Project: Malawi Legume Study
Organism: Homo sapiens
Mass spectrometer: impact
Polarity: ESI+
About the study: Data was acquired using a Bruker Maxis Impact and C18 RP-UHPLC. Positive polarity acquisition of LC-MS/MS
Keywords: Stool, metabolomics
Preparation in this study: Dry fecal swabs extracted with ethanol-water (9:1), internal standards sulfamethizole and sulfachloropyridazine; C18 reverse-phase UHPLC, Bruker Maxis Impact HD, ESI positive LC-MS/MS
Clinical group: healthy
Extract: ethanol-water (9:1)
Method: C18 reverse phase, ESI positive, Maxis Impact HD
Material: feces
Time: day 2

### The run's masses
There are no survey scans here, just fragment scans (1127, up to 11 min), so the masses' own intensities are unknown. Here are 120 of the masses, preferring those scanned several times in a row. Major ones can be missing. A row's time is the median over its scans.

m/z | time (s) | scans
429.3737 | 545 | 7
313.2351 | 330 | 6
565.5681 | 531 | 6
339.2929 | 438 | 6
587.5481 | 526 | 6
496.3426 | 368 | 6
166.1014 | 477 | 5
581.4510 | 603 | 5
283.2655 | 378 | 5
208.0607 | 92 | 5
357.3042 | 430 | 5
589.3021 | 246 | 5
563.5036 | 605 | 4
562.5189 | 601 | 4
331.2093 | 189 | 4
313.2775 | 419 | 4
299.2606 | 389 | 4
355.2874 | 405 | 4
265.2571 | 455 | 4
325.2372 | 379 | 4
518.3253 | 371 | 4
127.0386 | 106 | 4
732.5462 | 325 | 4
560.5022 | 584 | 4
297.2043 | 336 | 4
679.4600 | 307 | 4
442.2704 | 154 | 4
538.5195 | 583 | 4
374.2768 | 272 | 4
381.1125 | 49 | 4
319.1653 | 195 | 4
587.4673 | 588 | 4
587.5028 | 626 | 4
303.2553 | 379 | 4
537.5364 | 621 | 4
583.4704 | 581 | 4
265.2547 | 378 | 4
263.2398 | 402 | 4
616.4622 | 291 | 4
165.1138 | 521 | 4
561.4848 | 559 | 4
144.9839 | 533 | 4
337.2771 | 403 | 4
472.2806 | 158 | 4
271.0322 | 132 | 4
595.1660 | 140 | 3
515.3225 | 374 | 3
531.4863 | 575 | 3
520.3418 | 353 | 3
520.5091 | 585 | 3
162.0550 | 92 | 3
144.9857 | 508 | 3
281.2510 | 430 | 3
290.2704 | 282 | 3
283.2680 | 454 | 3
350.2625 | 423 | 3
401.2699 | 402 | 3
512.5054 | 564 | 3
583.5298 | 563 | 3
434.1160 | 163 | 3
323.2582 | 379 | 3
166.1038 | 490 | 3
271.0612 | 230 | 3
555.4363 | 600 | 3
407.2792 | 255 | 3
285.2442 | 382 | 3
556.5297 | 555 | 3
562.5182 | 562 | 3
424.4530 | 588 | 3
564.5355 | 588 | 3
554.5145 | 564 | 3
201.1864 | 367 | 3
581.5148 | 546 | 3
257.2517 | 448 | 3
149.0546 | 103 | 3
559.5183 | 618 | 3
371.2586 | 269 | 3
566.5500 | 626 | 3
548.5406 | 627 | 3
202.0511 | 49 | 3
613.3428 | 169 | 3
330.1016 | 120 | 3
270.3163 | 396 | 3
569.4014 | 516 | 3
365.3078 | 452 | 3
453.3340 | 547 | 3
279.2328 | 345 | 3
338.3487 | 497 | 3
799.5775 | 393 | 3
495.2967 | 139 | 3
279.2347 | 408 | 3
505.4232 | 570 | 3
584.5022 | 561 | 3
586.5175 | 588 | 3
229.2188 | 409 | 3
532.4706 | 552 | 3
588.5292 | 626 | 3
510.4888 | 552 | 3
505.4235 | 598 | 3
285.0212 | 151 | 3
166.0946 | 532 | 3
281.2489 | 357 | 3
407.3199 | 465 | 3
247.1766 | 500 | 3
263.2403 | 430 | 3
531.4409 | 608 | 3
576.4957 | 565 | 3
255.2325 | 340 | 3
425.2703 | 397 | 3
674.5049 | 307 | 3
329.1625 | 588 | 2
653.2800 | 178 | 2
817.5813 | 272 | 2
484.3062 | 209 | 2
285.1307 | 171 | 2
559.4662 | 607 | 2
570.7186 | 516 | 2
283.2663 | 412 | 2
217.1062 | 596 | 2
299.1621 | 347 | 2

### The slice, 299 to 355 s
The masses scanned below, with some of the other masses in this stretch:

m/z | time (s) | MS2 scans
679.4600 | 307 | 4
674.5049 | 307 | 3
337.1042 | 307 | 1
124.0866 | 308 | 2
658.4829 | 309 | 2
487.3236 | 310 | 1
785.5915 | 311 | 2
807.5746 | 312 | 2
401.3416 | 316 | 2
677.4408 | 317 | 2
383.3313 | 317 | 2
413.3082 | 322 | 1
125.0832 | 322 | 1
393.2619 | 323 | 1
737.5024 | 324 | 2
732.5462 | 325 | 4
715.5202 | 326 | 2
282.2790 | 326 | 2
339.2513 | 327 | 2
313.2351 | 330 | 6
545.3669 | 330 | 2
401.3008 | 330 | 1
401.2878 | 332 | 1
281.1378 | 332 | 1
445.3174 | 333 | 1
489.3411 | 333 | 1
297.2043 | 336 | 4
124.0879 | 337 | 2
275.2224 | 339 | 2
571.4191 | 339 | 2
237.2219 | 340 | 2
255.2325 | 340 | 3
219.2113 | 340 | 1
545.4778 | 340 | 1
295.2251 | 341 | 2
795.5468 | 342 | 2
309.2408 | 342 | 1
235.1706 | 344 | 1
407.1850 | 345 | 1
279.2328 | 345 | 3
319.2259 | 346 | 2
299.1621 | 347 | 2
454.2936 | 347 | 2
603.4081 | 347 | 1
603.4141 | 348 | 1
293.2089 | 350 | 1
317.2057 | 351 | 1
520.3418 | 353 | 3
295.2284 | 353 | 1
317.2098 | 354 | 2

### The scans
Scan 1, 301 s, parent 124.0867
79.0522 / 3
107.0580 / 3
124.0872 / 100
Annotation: Ion formula probably C6H10N3+. A better scan would help confirm this.

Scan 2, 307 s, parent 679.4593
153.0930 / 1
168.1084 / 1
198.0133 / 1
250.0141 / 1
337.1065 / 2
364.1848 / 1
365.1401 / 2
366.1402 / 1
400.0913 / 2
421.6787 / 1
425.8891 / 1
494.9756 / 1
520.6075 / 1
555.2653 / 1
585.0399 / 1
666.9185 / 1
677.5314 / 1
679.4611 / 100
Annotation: Ion formula probably C33H68NaO12+. This ion alone may not settle the call.

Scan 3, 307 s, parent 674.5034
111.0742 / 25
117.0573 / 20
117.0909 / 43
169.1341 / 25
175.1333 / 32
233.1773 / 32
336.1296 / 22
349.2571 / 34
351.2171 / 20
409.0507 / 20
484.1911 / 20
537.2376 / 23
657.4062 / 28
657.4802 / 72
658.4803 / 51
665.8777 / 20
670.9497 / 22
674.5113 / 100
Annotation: Ion formula probably C33H72NO12+. A better scan would help confirm this.

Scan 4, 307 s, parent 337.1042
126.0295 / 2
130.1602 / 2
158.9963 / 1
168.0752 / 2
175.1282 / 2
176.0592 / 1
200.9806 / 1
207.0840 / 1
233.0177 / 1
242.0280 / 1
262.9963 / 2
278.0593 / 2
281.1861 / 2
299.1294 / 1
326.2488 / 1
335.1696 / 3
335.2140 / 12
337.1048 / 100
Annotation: Ion formula probably C20H17O5+. A better scan would help confirm this.

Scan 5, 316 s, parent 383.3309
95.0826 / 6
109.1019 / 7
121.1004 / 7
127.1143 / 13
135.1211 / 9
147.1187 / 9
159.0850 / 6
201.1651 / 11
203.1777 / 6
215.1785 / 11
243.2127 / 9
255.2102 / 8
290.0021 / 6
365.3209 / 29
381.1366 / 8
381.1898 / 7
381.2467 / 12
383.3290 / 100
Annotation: The ion is C27H43O+.

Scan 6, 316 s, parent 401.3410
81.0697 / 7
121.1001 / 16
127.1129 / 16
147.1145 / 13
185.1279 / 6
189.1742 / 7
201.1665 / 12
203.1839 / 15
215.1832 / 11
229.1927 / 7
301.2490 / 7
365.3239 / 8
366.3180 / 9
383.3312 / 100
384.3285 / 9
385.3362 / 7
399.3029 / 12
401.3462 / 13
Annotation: Ion formula probably C27H45O2+. Confidence 0.87. Likely class: Steroids and steroid derivatives.
Possible structures for C27H44O2 [M+H]+ (probability):
alfacalcidol, C=C1C(=CC=C2CCCC3(C)C2CCC3C(C)CCCC(C)C)CC(O)CC1O (0.35)
cholesta-5,7-dien-3beta,25-diol, CC(CCCC(C)(C)O)C1CCC2C3=CC=C4CC(O)CCC4(C)C3CCC21C (0.08)
3beta-hydroxy-5-cholesten-26-al, CC(C=O)CCCC(C)C1CCC2C3CC=C4CC(O)CCC4(C)C3CCC12C (0.06)
not listed (0.51)
Peak formulas, by exact mass:
m/z 81.0697 C6H9+
m/z 121.1001 C9H13+
m/z 127.1129 C8H15O+
m/z 201.1665 C15H21+
m/z 365.3239 C27H41+ loss of 2 H2O
m/z 383.3312 C27H43O+ loss of H2O
m/z 401.3462 precursor

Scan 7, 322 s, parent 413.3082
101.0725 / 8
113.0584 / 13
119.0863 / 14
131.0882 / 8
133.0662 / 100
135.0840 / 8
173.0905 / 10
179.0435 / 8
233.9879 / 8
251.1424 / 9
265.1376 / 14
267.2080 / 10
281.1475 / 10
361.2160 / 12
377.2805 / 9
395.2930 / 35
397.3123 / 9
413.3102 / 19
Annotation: Ion formula probably C27H41O3+. Confidence 0.66.
Peak formulas, by exact mass:
m/z 113.0584 C6H9O2+
m/z 119.0863 C9H11+
m/z 133.0662 C9H9O+
m/z 395.2930 C27H39O2+ loss of H2O
m/z 413.3102 precursor

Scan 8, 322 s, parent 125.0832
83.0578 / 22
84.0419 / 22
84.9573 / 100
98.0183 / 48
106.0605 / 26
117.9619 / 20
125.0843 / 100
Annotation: Ion formula probably C5H9N4+. A better scan would help confirm this.

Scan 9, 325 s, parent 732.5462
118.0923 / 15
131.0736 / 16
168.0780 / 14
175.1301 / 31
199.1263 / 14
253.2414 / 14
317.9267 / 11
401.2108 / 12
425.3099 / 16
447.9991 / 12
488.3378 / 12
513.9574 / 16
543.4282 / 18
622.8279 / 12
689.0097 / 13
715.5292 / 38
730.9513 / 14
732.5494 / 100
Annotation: Ion formula probably C36H78NO13+. A better scan would help confirm this.

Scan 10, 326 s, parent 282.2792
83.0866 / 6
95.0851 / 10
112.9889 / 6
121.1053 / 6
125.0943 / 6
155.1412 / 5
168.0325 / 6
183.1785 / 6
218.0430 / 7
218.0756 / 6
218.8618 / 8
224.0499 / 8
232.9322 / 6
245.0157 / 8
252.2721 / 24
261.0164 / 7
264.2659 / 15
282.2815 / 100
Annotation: Ion formula probably C18H36NO+.

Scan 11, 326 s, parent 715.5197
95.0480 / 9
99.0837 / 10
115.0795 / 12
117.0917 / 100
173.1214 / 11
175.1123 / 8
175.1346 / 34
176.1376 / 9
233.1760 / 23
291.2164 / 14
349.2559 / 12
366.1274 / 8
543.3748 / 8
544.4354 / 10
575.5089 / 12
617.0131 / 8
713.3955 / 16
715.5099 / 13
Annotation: [M+H]+ of C36H74O13, probably PPG (12), CC(O)COC(C)COC(C)COC(C)COC(C)COC(C)COC(C)COC(C)COC(C)COC(C)COC(C)COC(C)CO. Confidence 0.78. Likely class: Organooxygen compounds.
Possible structures for C36H74O13 [M+H]+ (probability):
PPG (12), CC(O)COC(C)COC(C)COC(C)COC(C)COC(C)COC(C)COC(C)COC(C)COC(C)COC(C)COC(C)CO (0.78)
not listed (0.22)
Peak formulas, by exact mass:
m/z 95.0480 C6H7O+
m/z 117.0917 C6H13O2+
m/z 175.1123 C12H15O+
m/z 175.1346 C9H19O3+
m/z 233.1760 C12H25O4+
m/z 291.2164 C15H31O5+
m/z 543.3748 C26H55O11+ loss of C10H20O2

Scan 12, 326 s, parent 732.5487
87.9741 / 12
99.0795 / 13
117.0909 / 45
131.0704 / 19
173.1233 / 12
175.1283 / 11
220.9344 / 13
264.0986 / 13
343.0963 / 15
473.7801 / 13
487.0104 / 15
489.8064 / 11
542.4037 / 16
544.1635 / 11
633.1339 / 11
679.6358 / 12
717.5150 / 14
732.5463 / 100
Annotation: Elutes with scan 11, and the two masses fit one molecule, C36H74O13, as [M+H]+ there and [M+NH4]+ here. The ion is then C36H78NO13+.

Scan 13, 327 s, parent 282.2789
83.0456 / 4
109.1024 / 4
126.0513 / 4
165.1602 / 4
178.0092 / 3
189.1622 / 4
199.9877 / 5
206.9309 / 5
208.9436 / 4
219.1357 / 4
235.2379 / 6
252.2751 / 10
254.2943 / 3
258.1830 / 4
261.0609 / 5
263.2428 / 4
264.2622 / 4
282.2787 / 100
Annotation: The ion is C18H36NO+. A better scan would help confirm this.

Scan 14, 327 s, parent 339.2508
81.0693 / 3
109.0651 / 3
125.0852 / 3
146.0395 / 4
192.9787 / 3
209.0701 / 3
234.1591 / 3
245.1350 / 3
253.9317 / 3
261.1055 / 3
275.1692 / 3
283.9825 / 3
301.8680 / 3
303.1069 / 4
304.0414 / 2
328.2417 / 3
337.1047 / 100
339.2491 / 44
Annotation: Ion formula probably C18H36NaO4+. A better scan would help confirm this. Much of the strong signal is not assigned to this ion.

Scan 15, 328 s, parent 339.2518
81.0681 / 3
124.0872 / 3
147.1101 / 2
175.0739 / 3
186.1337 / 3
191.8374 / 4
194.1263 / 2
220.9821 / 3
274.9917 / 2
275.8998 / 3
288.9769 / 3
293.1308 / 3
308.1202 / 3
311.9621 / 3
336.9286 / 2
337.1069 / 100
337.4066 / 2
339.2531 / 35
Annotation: Ion formula probably C18H36NaO4+. A better scan would help confirm this. Much of the strong signal is not assigned to this ion.

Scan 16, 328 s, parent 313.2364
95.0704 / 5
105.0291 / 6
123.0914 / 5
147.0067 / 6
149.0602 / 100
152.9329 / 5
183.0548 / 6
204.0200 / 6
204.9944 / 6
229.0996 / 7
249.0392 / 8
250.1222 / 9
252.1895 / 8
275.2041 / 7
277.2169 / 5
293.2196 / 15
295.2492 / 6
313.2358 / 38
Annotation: Ion formula probably C18H33O4+. A better scan would help confirm this. Confidence 0.80.
Peak formulas, by exact mass:
m/z 149.0602 C9H9O2+
m/z 277.2169 C18H29O2+ loss of 2 H2O
m/z 313.2358 precursor

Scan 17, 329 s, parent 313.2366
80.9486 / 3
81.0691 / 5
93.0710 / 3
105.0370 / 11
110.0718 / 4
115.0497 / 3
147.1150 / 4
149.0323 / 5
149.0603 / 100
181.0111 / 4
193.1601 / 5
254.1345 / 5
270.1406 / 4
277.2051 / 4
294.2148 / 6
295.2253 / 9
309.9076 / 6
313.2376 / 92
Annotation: Ion formula probably C18H33O4+. A better scan would help confirm this. Confidence 0.80.
Peak formulas, by exact mass:
m/z 81.0691 C6H9+
m/z 149.0603 C9H9O2+
m/z 193.1601 C13H21O+ loss of C5H12O3
m/z 295.2253 C18H31O3+ loss of H2O
m/z 313.2376 precursor

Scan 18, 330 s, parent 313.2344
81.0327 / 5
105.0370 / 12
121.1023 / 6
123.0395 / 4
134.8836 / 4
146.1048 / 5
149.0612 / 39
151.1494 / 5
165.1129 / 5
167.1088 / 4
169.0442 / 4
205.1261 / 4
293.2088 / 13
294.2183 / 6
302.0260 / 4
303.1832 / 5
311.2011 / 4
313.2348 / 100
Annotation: Ion formula probably C18H33O4+. A better scan would help confirm this. Confidence 0.79.
Peak formulas, by exact mass:
m/z 81.0327 C5H5O+
m/z 121.1023 C9H13+ loss of C9H20O4
m/z 149.0612 C9H9O2+
m/z 151.1494 C11H19+ loss of C7H14O4
m/z 165.1129 C7H17O4+ loss of C11H16
m/z 167.1088 C10H15O2+ loss of C8H18O2

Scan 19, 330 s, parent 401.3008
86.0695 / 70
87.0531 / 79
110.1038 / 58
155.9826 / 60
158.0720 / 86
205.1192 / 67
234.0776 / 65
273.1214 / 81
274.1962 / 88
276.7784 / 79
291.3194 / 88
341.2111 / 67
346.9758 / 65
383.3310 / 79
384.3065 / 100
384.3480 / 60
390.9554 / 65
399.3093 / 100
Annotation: Ion formula probably C21H41N2O5+. This ion alone may not settle the call.

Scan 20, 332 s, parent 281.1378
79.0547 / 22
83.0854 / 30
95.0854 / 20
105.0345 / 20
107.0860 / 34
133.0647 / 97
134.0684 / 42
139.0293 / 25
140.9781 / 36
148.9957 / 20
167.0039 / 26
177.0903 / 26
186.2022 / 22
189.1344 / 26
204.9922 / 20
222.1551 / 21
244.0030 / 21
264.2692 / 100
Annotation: Ion formula probably C15H21O5+. A better scan would help confirm this. Much of the strong signal is not assigned to this ion.

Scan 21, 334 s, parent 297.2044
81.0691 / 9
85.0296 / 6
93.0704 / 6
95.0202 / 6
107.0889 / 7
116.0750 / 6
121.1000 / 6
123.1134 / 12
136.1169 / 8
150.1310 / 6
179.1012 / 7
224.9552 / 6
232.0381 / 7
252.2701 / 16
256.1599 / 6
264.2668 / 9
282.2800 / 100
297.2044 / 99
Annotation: The ion is C15H30NaO4+. This ion alone may not settle the call.

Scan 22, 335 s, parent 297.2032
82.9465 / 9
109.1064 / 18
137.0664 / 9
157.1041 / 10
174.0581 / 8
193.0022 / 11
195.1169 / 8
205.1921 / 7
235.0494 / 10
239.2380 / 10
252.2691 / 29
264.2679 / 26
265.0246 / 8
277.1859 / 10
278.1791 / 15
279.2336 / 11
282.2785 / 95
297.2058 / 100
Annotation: The ion is C15H30NaO4+. This ion alone may not settle the call. Much of the strong signal is not assigned to this ion.

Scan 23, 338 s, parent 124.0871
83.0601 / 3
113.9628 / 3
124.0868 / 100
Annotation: Ion formula probably C6H10N3+. A better scan would help confirm this. Confidence 0.89.
Peak formulas, by exact mass:
m/z 83.0601 C4H7N2+ loss of C2H3N
m/z 124.0868 precursor

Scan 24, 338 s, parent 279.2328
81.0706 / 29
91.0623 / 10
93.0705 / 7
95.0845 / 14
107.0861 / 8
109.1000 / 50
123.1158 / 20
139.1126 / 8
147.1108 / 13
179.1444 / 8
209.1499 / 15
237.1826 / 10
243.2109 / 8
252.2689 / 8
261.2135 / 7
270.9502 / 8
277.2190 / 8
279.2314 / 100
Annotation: Ion formula probably C18H31O2+.

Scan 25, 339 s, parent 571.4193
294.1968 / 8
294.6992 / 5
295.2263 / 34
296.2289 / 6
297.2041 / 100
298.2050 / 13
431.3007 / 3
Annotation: Ion formula probably C30H60NaO8+. A better scan would help confirm this. Confidence 0.87.

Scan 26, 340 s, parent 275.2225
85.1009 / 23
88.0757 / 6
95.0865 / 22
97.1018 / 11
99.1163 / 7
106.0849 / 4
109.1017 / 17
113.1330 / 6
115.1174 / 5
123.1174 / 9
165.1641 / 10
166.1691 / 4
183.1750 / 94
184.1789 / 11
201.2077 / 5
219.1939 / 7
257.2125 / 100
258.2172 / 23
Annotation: Likely the lipid MG 12:0 (C15H30O4, [M+H]+). Confidence 0.89.
Peak formulas, by exact mass:
m/z 85.1009 C6H13+ loss of C9H18O4
m/z 95.0865 C7H11+
m/z 97.1018 C7H13+ loss of C8H18O4
m/z 99.1163 C7H15+ loss of C8H16O4
m/z 109.1017 C8H13+
m/z 113.1330 C8H17+ loss of C7H14O4
m/z 123.1174 C9H15+
m/z 165.1641 C12H21+
m/z 183.1750 C12H23O+ loss of C3H8O3
m/z 219.1939 C12H27O3+ loss of C3H4O
m/z 257.2125 C15H29O3+ loss of H2O

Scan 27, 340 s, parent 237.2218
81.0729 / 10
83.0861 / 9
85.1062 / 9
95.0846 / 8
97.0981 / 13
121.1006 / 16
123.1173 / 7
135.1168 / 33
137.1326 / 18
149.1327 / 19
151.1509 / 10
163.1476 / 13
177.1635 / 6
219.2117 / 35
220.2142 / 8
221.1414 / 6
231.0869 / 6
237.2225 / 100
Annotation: The ion is C16H29O+. Confidence 1.00.
Possible structures for C16H28O [M+H]+ (probability):
Ambroxide, CC1(C)CCCC2(C)C1CCC1(C)OCCC12 (0.11)
not listed (0.89)
Peak formulas, by exact mass:
m/z 83.0861 C6H11+ loss of C10H18O
m/z 95.0846 C7H11+ loss of C9H18O
m/z 121.1006 C9H13+ loss of C7H16O
m/z 123.1173 C9H15+ loss of C7H14O
m/z 135.1168 C10H15+ loss of C6H14O
m/z 137.1326 C10H17+ loss of C6H12O
m/z 149.1327 C11H17+ loss of C5H12O
m/z 163.1476 C12H19+ loss of C4H10O
m/z 177.1635 C13H21+ loss of C3H8O
m/z 219.2117 C16H27+ loss of H2O
m/z 237.2225 precursor

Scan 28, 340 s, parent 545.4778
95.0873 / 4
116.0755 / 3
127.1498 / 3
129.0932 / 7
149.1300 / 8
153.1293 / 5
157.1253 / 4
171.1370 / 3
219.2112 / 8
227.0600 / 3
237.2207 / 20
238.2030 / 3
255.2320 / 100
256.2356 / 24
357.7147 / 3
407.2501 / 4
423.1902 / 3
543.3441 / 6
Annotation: The ion is C32H65O6+. Confidence 0.99.
Peak formulas, by exact mass:
m/z 95.0873 C7H11+
m/z 129.0932 C7H13O2+
m/z 153.1293 C10H17O+
m/z 219.2112 C16H27+
m/z 237.2207 C16H29O+
m/z 255.2320 C16H31O2+

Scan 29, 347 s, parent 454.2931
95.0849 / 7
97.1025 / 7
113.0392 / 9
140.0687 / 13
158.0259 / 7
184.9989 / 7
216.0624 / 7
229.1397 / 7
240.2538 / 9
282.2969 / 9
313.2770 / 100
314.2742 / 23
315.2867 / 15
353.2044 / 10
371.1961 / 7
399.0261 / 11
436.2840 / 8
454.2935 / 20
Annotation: The ion is C21H45NO7P+. Confidence 0.99. Likely class: Glycerophospholipids.
Peak formulas, by exact mass:
m/z 95.0849 C7H11+
m/z 97.1025 C7H13+
m/z 113.0392 C9H5+
m/z 184.9989 C7H6O4P+
m/z 216.0624 C5H15NO6P+
m/z 313.2770 C19H37O3+ loss of C2H8NO4P
m/z 436.2840 C21H43NO6P+ loss of H2O
m/z 454.2935 precursor

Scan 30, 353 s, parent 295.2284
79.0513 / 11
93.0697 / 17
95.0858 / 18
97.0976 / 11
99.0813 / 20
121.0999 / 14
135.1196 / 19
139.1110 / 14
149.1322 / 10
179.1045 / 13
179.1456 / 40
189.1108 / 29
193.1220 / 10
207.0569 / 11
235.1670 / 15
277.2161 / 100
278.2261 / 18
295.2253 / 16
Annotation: The ion is C18H31O3+. Confidence 0.95.
Peak formulas, by exact mass:
m/z 93.0697 C7H9+
m/z 95.0858 C7H11+
m/z 99.0813 C6H11O+ loss of C12H20O2
m/z 121.0999 C9H13+ loss of C9H18O3
m/z 139.1110 C9H15O+ loss of C9H16O2
m/z 149.1322 C11H17+ loss of C7H14O3
m/z 179.1456 C12H19O+ loss of C6H12O2
m/z 193.1220 C12H17O2+ loss of C6H14O
m/z 277.2161 C18H29O2+ loss of H2O
m/z 295.2253 precursor

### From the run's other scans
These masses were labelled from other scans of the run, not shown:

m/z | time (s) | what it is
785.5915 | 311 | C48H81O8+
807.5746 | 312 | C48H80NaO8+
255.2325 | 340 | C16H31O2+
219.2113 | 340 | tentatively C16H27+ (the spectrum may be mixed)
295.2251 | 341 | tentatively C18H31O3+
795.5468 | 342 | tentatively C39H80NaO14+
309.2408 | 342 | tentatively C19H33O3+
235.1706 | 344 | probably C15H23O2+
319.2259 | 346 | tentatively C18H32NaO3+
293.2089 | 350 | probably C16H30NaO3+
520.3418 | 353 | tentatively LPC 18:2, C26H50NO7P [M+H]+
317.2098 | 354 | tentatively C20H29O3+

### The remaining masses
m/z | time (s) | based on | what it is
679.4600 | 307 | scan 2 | tentatively C33H68NaO12+
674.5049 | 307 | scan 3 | tentatively C33H72NO12+
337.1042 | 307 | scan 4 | tentatively C20H17O5+
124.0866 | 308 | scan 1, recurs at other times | tentatively C6H10N3+ (perhaps background, or a peak's tail)
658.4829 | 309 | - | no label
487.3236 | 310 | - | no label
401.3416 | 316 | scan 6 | tentatively C27H45O2+
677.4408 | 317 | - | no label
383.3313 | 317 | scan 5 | probably C27H43O+
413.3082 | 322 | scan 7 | tentatively C27H41O3+
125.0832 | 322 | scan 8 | tentatively C5H9N4+
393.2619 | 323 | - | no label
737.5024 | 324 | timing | probably [M+Na]+ of the molecule that gives 715.5202 (likely PPG (12)), usually a lab contaminant
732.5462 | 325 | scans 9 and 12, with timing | probably [M+NH4]+ of the molecule that gives 715.5202 (likely PPG (12)), usually a lab contaminant
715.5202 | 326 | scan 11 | likely PPG (12), C36H74O13 [M+H]+, usually a lab contaminant
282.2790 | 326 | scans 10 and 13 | tentatively C18H36NO+
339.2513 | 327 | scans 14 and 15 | tentatively C18H36NaO4+ (the spectrum may be mixed)
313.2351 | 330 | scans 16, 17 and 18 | tentatively C18H33O4+
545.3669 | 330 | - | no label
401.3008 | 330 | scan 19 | tentatively C21H41N2O5+
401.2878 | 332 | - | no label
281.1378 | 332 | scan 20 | tentatively C15H21O5+ (the spectrum may be mixed)
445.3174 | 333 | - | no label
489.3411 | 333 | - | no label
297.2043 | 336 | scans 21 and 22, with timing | probably [M+Na]+ of the molecule that gives 275.2224 (likely MG 12:0)
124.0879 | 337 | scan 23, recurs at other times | tentatively C6H10N3+ (perhaps background, or a peak's tail)
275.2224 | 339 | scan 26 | likely MG 12:0, C15H30O4 [M+H]+
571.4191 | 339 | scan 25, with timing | probably [2M+Na]+ of the molecule that gives 275.2224 (likely MG 12:0)
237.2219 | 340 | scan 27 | C16H29O+
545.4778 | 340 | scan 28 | C32H65O6+
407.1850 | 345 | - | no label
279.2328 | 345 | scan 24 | tentatively C18H31O2+
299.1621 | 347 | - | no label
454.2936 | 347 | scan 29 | C21H45NO7P+
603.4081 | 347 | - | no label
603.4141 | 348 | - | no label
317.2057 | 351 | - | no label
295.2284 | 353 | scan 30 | C18H31O3+

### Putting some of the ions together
- At 326 s, 3 masses probably come from one molecule, likely PPG (12) (C36H74O13), usually a lab contaminant: 715.5202 [M+H]+, 737.5024 [M+Na]+ and 732.5462 [M+NH4]+.
- At 339 s, 3 masses probably come from one molecule, likely MG 12:0 (C15H30O4): 275.2224 [M+H]+, 297.2043 [M+Na]+ and 571.4191 [2M+Na]+.